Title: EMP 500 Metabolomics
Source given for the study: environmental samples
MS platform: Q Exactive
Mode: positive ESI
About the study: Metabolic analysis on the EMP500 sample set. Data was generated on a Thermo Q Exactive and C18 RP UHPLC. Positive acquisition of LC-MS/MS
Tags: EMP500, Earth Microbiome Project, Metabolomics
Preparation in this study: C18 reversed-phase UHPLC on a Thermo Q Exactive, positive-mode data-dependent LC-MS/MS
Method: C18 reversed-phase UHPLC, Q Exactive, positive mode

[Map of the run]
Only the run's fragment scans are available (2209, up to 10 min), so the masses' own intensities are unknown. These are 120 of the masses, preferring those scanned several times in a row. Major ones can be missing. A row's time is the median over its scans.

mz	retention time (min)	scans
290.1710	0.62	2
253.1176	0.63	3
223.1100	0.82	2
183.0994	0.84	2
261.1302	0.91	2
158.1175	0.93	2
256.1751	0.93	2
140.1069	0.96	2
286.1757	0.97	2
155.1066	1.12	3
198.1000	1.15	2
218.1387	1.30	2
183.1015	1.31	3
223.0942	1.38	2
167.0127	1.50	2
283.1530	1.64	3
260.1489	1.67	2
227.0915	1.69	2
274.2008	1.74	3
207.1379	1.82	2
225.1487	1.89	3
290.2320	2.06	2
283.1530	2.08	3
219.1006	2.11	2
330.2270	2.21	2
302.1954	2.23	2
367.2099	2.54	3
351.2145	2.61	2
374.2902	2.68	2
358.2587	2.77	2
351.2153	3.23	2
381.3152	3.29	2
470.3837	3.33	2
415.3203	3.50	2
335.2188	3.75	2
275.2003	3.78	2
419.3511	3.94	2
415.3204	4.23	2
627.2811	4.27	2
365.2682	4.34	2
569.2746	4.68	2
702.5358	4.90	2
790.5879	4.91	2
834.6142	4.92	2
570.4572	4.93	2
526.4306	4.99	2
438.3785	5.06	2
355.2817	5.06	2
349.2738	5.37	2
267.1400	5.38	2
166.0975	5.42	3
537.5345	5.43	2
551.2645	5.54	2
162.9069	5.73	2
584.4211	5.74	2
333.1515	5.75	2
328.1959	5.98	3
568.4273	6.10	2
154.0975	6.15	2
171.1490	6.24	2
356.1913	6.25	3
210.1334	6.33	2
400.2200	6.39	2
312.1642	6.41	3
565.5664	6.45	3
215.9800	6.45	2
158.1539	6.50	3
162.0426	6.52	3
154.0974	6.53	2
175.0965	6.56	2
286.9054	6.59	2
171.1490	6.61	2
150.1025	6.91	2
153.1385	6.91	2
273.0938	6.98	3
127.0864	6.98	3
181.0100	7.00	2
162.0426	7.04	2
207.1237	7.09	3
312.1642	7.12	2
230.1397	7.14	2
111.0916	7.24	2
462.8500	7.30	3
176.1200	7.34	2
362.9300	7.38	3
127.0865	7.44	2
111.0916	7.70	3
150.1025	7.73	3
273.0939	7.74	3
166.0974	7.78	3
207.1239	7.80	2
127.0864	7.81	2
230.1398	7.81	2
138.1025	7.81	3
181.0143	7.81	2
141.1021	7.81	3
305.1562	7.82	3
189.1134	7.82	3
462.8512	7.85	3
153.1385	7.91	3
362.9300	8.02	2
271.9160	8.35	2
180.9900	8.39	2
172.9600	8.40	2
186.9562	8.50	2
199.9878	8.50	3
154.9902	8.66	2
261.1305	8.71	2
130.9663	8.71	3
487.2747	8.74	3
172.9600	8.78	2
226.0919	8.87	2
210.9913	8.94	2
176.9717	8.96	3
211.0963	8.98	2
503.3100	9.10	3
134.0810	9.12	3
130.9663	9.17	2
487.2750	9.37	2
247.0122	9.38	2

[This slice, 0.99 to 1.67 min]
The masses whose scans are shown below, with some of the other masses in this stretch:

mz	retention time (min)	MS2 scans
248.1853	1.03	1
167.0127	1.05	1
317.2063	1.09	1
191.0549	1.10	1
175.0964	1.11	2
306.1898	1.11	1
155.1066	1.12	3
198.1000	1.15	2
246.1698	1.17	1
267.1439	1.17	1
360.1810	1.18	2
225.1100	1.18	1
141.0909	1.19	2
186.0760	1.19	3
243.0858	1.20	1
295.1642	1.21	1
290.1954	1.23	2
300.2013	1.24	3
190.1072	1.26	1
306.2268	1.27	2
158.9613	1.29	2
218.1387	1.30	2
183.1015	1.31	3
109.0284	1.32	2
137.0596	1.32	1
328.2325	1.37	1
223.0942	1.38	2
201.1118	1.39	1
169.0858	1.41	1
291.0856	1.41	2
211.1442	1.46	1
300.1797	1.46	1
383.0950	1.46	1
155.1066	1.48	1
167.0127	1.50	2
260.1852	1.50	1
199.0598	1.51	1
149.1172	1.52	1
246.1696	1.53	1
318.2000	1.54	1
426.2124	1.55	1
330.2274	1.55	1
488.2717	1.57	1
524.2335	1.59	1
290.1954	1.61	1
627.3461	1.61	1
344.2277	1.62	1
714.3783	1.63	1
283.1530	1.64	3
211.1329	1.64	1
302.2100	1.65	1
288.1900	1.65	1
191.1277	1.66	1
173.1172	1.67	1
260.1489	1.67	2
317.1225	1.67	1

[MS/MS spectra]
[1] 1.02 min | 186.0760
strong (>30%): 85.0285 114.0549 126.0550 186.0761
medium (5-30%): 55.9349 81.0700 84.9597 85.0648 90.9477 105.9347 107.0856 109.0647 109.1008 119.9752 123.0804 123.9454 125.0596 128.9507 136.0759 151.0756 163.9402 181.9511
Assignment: Ion formula probably C8H12NO4+. Estimated probability 0.81.
Peaks:
m/z 81.0700 C6H9+
m/z 85.0285 C4H5O2+
m/z 85.0648 C5H9O+
m/z 109.0647 C7H9O+ loss of CH3NO3
m/z 114.0549 C5H8NO2+ loss of C3H4O2
m/z 125.0596 C7H9O2+ loss of CH3NO2
m/z 126.0550 C6H8NO2+ loss of C2H4O2
m/z 186.0761 C8H12NO4+ precursor

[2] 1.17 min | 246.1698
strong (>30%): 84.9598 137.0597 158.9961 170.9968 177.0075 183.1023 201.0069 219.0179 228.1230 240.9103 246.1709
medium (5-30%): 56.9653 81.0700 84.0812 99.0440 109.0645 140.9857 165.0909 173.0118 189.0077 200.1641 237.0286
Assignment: Ion formula probably C12H24NO4+. Some main peaks are unassigned, so the spectrum may be mixed.

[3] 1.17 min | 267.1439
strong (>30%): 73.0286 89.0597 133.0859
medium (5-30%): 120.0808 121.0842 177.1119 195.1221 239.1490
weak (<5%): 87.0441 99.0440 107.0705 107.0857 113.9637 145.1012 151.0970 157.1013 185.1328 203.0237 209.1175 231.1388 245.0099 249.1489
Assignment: Neutral losses: CO to 239.1490. Candidate ion formulas, none certain: C11H23O7+, score 0.66. The first would be C11H22O7 as [M+H]+. Under C11H23O7+: fragment formulas: 239.1490 C10H23O6+, 195.1221 C8H19O5+, 177.1119 C8H17O4+, 133.0859 C6H13O3+, 89.0597 C4H9O2+, 73.0286 C3H5O2+. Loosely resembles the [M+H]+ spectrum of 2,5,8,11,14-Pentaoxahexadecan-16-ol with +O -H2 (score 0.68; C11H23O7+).

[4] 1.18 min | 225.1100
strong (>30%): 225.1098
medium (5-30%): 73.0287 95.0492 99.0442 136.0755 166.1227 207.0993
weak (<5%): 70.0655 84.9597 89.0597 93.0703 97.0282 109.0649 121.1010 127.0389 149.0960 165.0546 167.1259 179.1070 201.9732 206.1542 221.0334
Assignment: Neutral losses: H2O to 207.0993. Fragments with one fitting formula: 121.1010 C9H13+, 99.0442 C5H7O2+, 89.0597 C4H9O2+, 73.0287 C3H5O2+, 70.0655 C4H8N+.

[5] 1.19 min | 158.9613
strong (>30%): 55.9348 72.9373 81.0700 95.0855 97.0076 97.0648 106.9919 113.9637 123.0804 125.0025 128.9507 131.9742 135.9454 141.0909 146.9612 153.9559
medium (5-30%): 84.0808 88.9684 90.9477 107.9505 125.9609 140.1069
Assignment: Reads as salt cluster ion. Estimated probability 0.80.

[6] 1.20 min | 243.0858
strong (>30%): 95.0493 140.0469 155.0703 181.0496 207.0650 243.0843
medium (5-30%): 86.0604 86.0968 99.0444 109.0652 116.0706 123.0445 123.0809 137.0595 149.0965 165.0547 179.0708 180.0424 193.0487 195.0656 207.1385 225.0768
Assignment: Formula only (level 4): C11H14O6, [M+H]+.
Peaks:
m/z 95.0493 C6H7O+
m/z 99.0444 C5H7O2+
m/z 109.0652 C7H9O+
m/z 123.0445 C7H7O2+
m/z 123.0809 C8H11O+
m/z 137.0595 C8H9O2+
m/z 140.0469 C7H8O3+•
m/z 155.0703 C8H11O3+ loss of C3H4O3
m/z 165.0547 C9H9O3+ loss of C2H6O3
m/z 179.0708 C10H11O3+ loss of CH2O2 + H2O
m/z 180.0424 C9H8O4+•
m/z 181.0496 C9H9O4+ loss of C2H6O2
m/z 193.0487 C10H9O4+
m/z 195.0656 C10H11O4+ loss of CH4O2
m/z 207.0650 C11H11O4+ loss of 2 H2O
m/z 225.0768 C11H13O5+ loss of H2O
m/z 243.0843 C11H15O6+ precursor

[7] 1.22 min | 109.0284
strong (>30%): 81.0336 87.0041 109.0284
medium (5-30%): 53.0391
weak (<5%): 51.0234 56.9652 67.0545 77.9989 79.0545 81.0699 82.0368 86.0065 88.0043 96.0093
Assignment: Composition C6H5O2+; not identified further. Estimated probability 1.00.
Peaks:
m/z 53.0391 C4H5+ loss of C2O2
m/z 81.0336 C5H5O+ loss of CO
m/z 109.0284 C6H5O2+ precursor
Ranked candidates:
1,4-benzoquinone, O=C1C=CC(=O)C=C1 as [M+H]+ (0.27)
5-Hydroxymethyl-2-furancarboxaldehyde, O=Cc1ccc(CO)o1 as [M+H-H2O]+ (0.10)
1,2-Benzoquinone, O=C1C=CC=CC1=O as [M+H]+ (0.06)
none of these (0.57)

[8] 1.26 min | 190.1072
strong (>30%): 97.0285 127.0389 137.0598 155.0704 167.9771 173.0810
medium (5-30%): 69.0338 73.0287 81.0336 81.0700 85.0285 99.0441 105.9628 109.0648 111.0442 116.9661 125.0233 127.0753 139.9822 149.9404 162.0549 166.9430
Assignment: Composition C8H16NO4+; not identified further. Estimated probability 1.00.
Peaks:
m/z 69.0338 C4H5O+
m/z 73.0287 C3H5O2+
m/z 81.0336 C5H5O+
m/z 81.0700 C6H9+
m/z 85.0285 C4H5O2+
m/z 97.0285 C5H5O2+
m/z 99.0441 C5H7O2+ loss of C3H9NO2
m/z 109.0648 C7H9O+
m/z 111.0442 C6H7O2+
m/z 127.0389 C6H7O3+
m/z 127.0753 C7H11O2+ loss of CH5NO2
m/z 137.0598 C8H9O2+ loss of 2 H2O + NH3
m/z 155.0704 C8H11O3+ loss of H2O + NH3
m/z 173.0810 C8H13O4+ loss of NH3

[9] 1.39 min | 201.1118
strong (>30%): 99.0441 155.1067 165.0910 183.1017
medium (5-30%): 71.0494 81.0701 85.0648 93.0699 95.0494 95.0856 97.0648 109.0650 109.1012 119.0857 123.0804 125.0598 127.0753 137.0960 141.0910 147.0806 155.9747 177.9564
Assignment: Ion C10H17O4+, likely [M+H]+ of C10H16O4; structure open. Estimated probability 0.91.
Peaks:
m/z 71.0494 C4H7O+
m/z 81.0701 C6H9+
m/z 85.0648 C5H9O+
m/z 93.0699 C7H9+
m/z 95.0494 C6H7O+
m/z 95.0856 C7H11+
m/z 97.0648 C6H9O+
m/z 99.0441 C5H7O2+
m/z 109.0650 C7H9O+ loss of C3H8O3
m/z 109.1012 C8H13+ loss of C2H4O4
m/z 119.0857 C9H11+
m/z 123.0804 C8H11O+ loss of C2H6O3
m/z 125.0598 C7H9O2+ loss of C3H8O2
m/z 127.0753 C7H11O2+ loss of C3H6O2
m/z 137.0960 C9H13O+ loss of CH2O2 + H2O
m/z 141.0910 C8H13O2+ loss of C2H4O2
m/z 147.0806 C10H11O+ loss of 3 H2O
m/z 155.1067 C9H15O2+ loss of CH2O2
m/z 165.0910 C10H13O2+ loss of 2 H2O
m/z 183.1017 C10H15O3+ loss of H2O
Ranked candidates for C10H16O4 [M+H]+:
6,9-dioxo-decanoic acid, CC(=O)CCC(=O)CCCCC(=O)O (0.31)
none of these (0.69)

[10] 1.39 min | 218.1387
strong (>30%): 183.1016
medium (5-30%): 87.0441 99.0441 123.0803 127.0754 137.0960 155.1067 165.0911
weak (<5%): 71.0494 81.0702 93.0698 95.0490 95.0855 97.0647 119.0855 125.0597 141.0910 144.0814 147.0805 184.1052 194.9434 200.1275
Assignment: Appears at about the same time as scan 9, and together they fit one molecule, C10H16O4, as [M+H]+ there and [M+NH4]+ here. So this ion is probably C10H20NO4+.
Peaks:
m/z 87.0441 C4H7O2+
m/z 99.0441 C5H7O2+
m/z 123.0803 C8H11O+
m/z 125.0597 C7H9O2+
m/z 127.0754 C7H11O2+ loss of C3H9NO2
m/z 137.0960 C9H13O+
m/z 141.0910 C8H13O2+ loss of C2H7NO2
m/z 155.1067 C9H15O2+ loss of CH5NO2
m/z 165.0911 C10H13O2+ loss of 2 H2O + NH3
m/z 183.1016 C10H15O3+ loss of H2O + NH3
Ranked candidates for C10H16O4 [M+NH4]+:
6,9-dioxo-decanoic acid, CC(=O)CCC(=O)CCCCC(=O)O (0.18)
none of these (0.82)

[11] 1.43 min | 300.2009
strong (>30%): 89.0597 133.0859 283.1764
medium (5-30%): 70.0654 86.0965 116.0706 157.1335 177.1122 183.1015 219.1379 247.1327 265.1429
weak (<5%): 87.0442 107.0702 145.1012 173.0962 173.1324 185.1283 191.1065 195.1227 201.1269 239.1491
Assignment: Composition C12H30NO7+; not identified further. Estimated probability 1.00. Class: Organooxygen compounds.
Peaks:
m/z 87.0442 C4H7O2+
m/z 89.0597 C4H9O2+
m/z 133.0859 C6H13O3+
m/z 183.1015 C10H15O3+
m/z 283.1764 C12H27O7+ loss of NH3

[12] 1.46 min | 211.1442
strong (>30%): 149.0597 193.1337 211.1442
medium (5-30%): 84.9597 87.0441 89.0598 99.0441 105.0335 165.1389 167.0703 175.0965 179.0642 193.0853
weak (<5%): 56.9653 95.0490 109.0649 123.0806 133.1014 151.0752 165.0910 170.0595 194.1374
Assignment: Composition C11H19N2O2+; not identified further. Estimated probability 1.00.
Peaks:
m/z 87.0441 C4H7O2+
m/z 95.0490 C6H7O+
m/z 99.0441 C5H7O2+
m/z 105.0335 C7H5O+
m/z 109.0649 C7H9O+
m/z 123.0806 C8H11O+ loss of C3H8N2O
m/z 151.0752 C9H11O2+ loss of C2H8N2
m/z 165.0910 C10H13O2+ loss of CH6N2
m/z 165.1389 C10H17N2+ loss of CH2O2
m/z 193.1337 C11H17N2O+ loss of H2O
m/z 211.1442 C11H19N2O2+ precursor

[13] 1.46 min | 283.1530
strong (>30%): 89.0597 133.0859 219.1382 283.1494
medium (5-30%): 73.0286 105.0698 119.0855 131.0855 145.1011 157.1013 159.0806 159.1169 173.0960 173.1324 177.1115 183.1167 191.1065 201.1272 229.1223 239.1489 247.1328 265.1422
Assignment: Composition C15H23O5+; not identified further. Another ion of the same compound would help confirm this. Estimated probability 0.93.
Peaks:
m/z 73.0286 C3H5O2+
m/z 89.0597 C4H9O2+
m/z 105.0698 C8H9+
m/z 119.0855 C9H11+
m/z 131.0855 C10H11+
m/z 133.0859 C6H13O3+
m/z 145.1011 C11H13+
m/z 157.1013 C12H13+
m/z 159.1169 C12H15+
m/z 173.0960 C12H13O+
m/z 173.1324 C13H17+
m/z 177.1115 C8H17O4+
m/z 183.1167 C14H15+
m/z 191.1065 C12H15O2+ loss of C3H8O3
m/z 201.1272 C14H17O+
m/z 219.1382 C14H19O2+ loss of CH2O2 + H2O
m/z 229.1223 C15H17O2+ loss of 3 H2O
m/z 247.1328 C15H19O3+ loss of 2 H2O
m/z 265.1422 C15H21O4+ loss of H2O

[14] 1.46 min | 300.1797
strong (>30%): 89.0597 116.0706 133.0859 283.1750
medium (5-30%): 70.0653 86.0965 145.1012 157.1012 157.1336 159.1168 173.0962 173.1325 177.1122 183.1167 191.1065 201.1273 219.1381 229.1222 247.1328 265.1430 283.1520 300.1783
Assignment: Composition C15H26NO5+; not identified further. Estimated probability 0.99.
Peaks:
m/z 89.0597 C4H9O2+
m/z 133.0859 C6H13O3+
m/z 145.1012 C11H13+
m/z 157.1012 C12H13+
m/z 159.1168 C12H15+
m/z 173.0962 C12H13O+
m/z 173.1325 C13H17+
m/z 177.1122 C8H17O4+
m/z 183.1167 C14H15+
m/z 191.1065 C12H15O2+
m/z 201.1273 C14H17O+
m/z 219.1381 C14H19O2+
m/z 229.1222 C15H17O2+
m/z 247.1328 C15H19O3+ loss of 2 H2O + NH3
m/z 265.1430 C15H21O4+ loss of H2O + NH3
m/z 300.1783 C15H26NO5+ precursor

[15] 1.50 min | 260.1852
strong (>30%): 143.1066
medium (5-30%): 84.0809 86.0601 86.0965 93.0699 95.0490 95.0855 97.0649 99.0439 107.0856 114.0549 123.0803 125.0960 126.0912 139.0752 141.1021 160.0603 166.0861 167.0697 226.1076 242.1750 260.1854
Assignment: Composition C13H26NO4+; not identified further. Estimated probability 0.99.
Peaks:
m/z 93.0699 C7H9+
m/z 95.0490 C6H7O+
m/z 95.0855 C7H11+
m/z 97.0649 C6H9O+
m/z 99.0439 C5H7O2+
m/z 107.0856 C8H11+
m/z 123.0803 C8H11O+
m/z 125.0960 C8H13O+
m/z 139.0752 C8H11O2+
m/z 143.1066 C8H15O2+
m/z 160.0603 C6H10NO4+
m/z 242.1750 C13H24NO3+ loss of H2O
m/z 260.1854 C13H26NO4+ precursor

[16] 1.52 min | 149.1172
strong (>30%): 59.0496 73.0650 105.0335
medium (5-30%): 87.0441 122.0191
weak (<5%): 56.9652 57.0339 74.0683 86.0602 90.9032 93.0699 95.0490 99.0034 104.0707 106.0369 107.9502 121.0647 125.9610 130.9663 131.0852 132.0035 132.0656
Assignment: Ion C7H17O3+, likely [M+H]+ of C7H16O3; structure open. Estimated probability 0.95. Class: Organooxygen compounds.
Peaks:
m/z 57.0339 C3H5O+
m/z 59.0496 C3H7O+ loss of C4H10O2
m/z 73.0650 C4H9O+ loss of C3H8O2
m/z 87.0441 C4H7O2+

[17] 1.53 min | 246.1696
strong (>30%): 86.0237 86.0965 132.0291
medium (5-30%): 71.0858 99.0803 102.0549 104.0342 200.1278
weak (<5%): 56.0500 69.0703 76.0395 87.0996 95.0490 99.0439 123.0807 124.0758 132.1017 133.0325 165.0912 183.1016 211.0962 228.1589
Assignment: Composition C12H24NO4+; not identified further. Estimated probability 0.99. Class: Carboxylic acids and derivatives.
Peaks:
m/z 71.0858 C5H11+
m/z 86.0237 C3H4NO2+
m/z 86.0965 C5H12N+
m/z 99.0803 C6H11O+
m/z 102.0549 C4H8NO2+
m/z 104.0342 C3H6NO3+
m/z 132.0291 C4H6NO4+
m/z 183.1016 C10H15O3+
m/z 200.1278 C10H18NO3+ loss of C2H6O

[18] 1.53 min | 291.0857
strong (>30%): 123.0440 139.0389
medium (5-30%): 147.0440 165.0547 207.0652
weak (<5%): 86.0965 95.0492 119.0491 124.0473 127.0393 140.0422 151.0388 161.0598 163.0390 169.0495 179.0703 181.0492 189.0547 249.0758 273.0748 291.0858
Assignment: Putatively epicatechin (C15H14O6, [M+H]+): Oc1cc(O)c2c(c1)OC(c1ccc(O)c(O)c1)C(O)C2 Could also be 3`,4,4`,5,7-Pentahydroxyflavan (Oc1cc(O)c2c(c1)OC(c1ccc(O)c(O)c1)CC2O). (Phenylpropanoids and polyketides > Flavonoids).
Peaks:
m/z 95.0492 C6H7O+
m/z 119.0491 C8H7O+
m/z 123.0440 C7H7O2+
m/z 139.0389 C7H7O3+
m/z 147.0440 C9H7O2+
m/z 151.0388 C8H7O3+
m/z 161.0598 C10H9O2+
m/z 163.0390 C9H7O3+
m/z 165.0547 C9H9O3+
m/z 169.0495 C8H9O4+
m/z 179.0703 C10H11O3+
m/z 181.0492 C9H9O4+
m/z 189.0547 C11H9O3+
m/z 207.0652 C11H11O4+ loss of C4H4O2
m/z 249.0758 C13H13O5+ loss of C2H2O
m/z 291.0858 C15H15O6+ precursor

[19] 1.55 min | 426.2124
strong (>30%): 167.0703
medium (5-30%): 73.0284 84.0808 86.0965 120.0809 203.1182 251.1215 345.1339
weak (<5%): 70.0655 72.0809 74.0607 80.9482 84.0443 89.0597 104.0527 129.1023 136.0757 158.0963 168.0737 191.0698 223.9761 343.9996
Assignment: Ion C21H32NO8+, likely [M+NH4]+ of C21H28O8; structure open. Estimated probability 0.94.
Peaks:
m/z 73.0284 C3H5O2+
m/z 167.0703 C9H11O3+
m/z 345.1339 C19H21O6+

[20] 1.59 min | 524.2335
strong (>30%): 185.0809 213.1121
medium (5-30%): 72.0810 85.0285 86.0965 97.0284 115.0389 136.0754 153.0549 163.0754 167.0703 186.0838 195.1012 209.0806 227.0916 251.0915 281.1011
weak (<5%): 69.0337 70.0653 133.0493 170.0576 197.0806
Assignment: Composition C22H38NO13+; not identified further. Estimated probability 0.99.
Peaks:
m/z 85.0285 C4H5O2+
m/z 97.0284 C5H5O2+
m/z 115.0389 C5H7O3+
m/z 153.0549 C8H9O3+
m/z 163.0754 C10H11O2+
m/z 167.0703 C9H11O3+
m/z 185.0809 C9H13O4+
m/z 195.1012 C11H15O3+
m/z 197.0806 C10H13O4+
m/z 209.0806 C11H13O4+
m/z 213.1121 C11H17O4+
m/z 227.0916 C11H15O5+
m/z 251.0915 C13H15O5+
m/z 281.1011 C14H17O6+

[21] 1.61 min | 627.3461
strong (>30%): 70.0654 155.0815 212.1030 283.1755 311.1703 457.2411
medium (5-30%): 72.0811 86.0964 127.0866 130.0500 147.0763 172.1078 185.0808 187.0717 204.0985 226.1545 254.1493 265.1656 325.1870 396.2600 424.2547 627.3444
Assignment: Fragments with one fitting formula: 172.1078 C7H14N3O2+, 155.0815 C7H11N2O2+, 147.0763 C5H11N2O3+, 130.0500 C5H8NO3+, 127.0866 C6H11N2O+, 86.0964 C5H12N+, 72.0811 C4H10N+, 70.0654 C4H8N+. Often a marker: 70.0654 (proline immonium); isomers are possible.

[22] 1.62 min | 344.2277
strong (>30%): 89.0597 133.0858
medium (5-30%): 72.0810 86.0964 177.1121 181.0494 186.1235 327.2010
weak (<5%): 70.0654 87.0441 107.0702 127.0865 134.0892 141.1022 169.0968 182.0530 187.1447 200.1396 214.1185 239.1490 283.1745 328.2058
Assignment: [M+NH4]+ of C14H30O8: heptaethylene glycol, OCCOCCOCCOCCOCCOCCOCCO. Estimated probability 0.94. Class: Organooxygen compounds.
Peaks:
m/z 89.0597 C4H9O2+
m/z 133.0858 C6H13O3+
m/z 177.1121 C8H17O4+
m/z 327.2010 C14H31O8+ loss of NH3
Ranked candidates for C14H30O8 [M+NH4]+:
heptaethylene glycol, OCCOCCOCCOCCOCCOCCOCCO (0.94)
none of these (0.06)

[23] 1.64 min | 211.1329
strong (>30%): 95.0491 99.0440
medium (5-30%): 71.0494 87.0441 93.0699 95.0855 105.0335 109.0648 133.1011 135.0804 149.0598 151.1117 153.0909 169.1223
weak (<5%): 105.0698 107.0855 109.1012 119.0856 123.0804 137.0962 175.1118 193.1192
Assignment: Composition C12H19O3+; not identified further. Estimated probability 1.00.
Peaks:
m/z 71.0494 C4H7O+
m/z 87.0441 C4H7O2+
m/z 93.0699 C7H9+
m/z 95.0491 C6H7O+
m/z 95.0855 C7H11+
m/z 99.0440 C5H7O2+
m/z 105.0335 C7H5O+
m/z 107.0855 C8H11+
m/z 109.0648 C7H9O+
m/z 109.1012 C8H13+
m/z 123.0804 C8H11O+ loss of C4H8O2
m/z 133.1011 C10H13+ loss of C2H6O3
m/z 135.0804 C9H11O+ loss of C3H8O2
m/z 137.0962 C9H13O+ loss of C3H6O2
m/z 149.0598 C9H9O2+
m/z 151.1117 C10H15O+ loss of C2H4O2
m/z 153.0909 C9H13O2+ loss of C3H6O
m/z 169.1223 C10H17O2+ loss of C2H2O
m/z 175.1118 C12H15O+ loss of 2 H2O

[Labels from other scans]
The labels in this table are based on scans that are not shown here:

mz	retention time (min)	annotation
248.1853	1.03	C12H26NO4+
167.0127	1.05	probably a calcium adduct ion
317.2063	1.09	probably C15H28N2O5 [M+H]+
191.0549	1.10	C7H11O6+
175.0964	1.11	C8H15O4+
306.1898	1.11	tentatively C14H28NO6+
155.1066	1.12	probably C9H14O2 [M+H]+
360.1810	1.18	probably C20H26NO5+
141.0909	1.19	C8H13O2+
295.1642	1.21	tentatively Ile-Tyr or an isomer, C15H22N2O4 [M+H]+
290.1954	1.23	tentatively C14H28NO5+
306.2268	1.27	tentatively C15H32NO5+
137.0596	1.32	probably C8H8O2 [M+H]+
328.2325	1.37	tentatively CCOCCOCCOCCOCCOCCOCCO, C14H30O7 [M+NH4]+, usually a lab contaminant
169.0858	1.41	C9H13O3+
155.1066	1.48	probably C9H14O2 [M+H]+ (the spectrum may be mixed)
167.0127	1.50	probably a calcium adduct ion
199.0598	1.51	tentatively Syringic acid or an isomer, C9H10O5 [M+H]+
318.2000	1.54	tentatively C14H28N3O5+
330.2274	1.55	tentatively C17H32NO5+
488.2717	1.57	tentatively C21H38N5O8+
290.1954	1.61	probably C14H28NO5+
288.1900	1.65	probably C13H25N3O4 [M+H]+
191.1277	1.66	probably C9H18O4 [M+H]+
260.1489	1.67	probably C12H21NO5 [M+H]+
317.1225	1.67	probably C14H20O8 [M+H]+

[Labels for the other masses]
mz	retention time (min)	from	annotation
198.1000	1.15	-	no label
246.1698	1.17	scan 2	tentatively C12H24NO4+ (the spectrum may be mixed)
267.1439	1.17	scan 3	no label
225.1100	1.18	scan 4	no label
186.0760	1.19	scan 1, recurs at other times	tentatively C8H12NO4+ (perhaps background, or a peak's tail)
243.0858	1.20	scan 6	probably C11H14O6 [M+H]+
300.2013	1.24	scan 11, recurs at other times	C12H30NO7+ (perhaps background, or a peak's tail)
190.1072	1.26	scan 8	C8H16NO4+
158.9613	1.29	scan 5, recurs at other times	probably a salt cluster ion (perhaps background, or a peak's tail)
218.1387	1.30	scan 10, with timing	probably [M+NH4]+ of the molecule that gives 201.1118 (C10H16O4)
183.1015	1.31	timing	probably [M+H-H2O]+ of the molecule that gives 201.1118 (C10H16O4)
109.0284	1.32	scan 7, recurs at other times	C6H5O2+ (perhaps background, or a peak's tail)
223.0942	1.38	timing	probably [M+Na]+ of the molecule that gives 201.1118 (C10H16O4)
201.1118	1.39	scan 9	probably C10H16O4 [M+H]+
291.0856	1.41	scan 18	putatively epicatechin or an isomer, C15H14O6 [M+H]+
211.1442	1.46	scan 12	C11H19N2O2+
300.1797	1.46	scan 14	C15H26NO5+
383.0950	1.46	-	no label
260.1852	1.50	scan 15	C13H26NO4+
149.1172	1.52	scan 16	probably C7H16O3 [M+H]+
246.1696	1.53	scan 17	C12H24NO4+
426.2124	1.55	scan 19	probably C21H28O8 [M+NH4]+
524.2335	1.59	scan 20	C22H38NO13+
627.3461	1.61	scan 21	no label
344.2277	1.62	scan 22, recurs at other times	heptaethylene glycol, C14H30O8 [M+NH4]+, usually a lab contaminant (perhaps background, or a peak's tail)
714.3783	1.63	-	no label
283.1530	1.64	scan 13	probably C15H23O5+
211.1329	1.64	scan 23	C12H19O3+
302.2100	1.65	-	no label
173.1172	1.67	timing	probably [M+H-H2O]+ of the molecule that gives 191.1277 (C9H18O4)

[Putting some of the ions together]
- At 1.39 min, 4 masses probably come from one molecule, C10H16O4: 201.1118 [M+H]+, 223.0942 [M+Na]+, 218.1387 [M+NH4]+ and 183.1015 [M+H-H2O]+.
- At 1.66 min, 2 masses probably come from one molecule, C9H18O4: 191.1277 [M+H]+ and 173.1172 [M+H-H2O]+.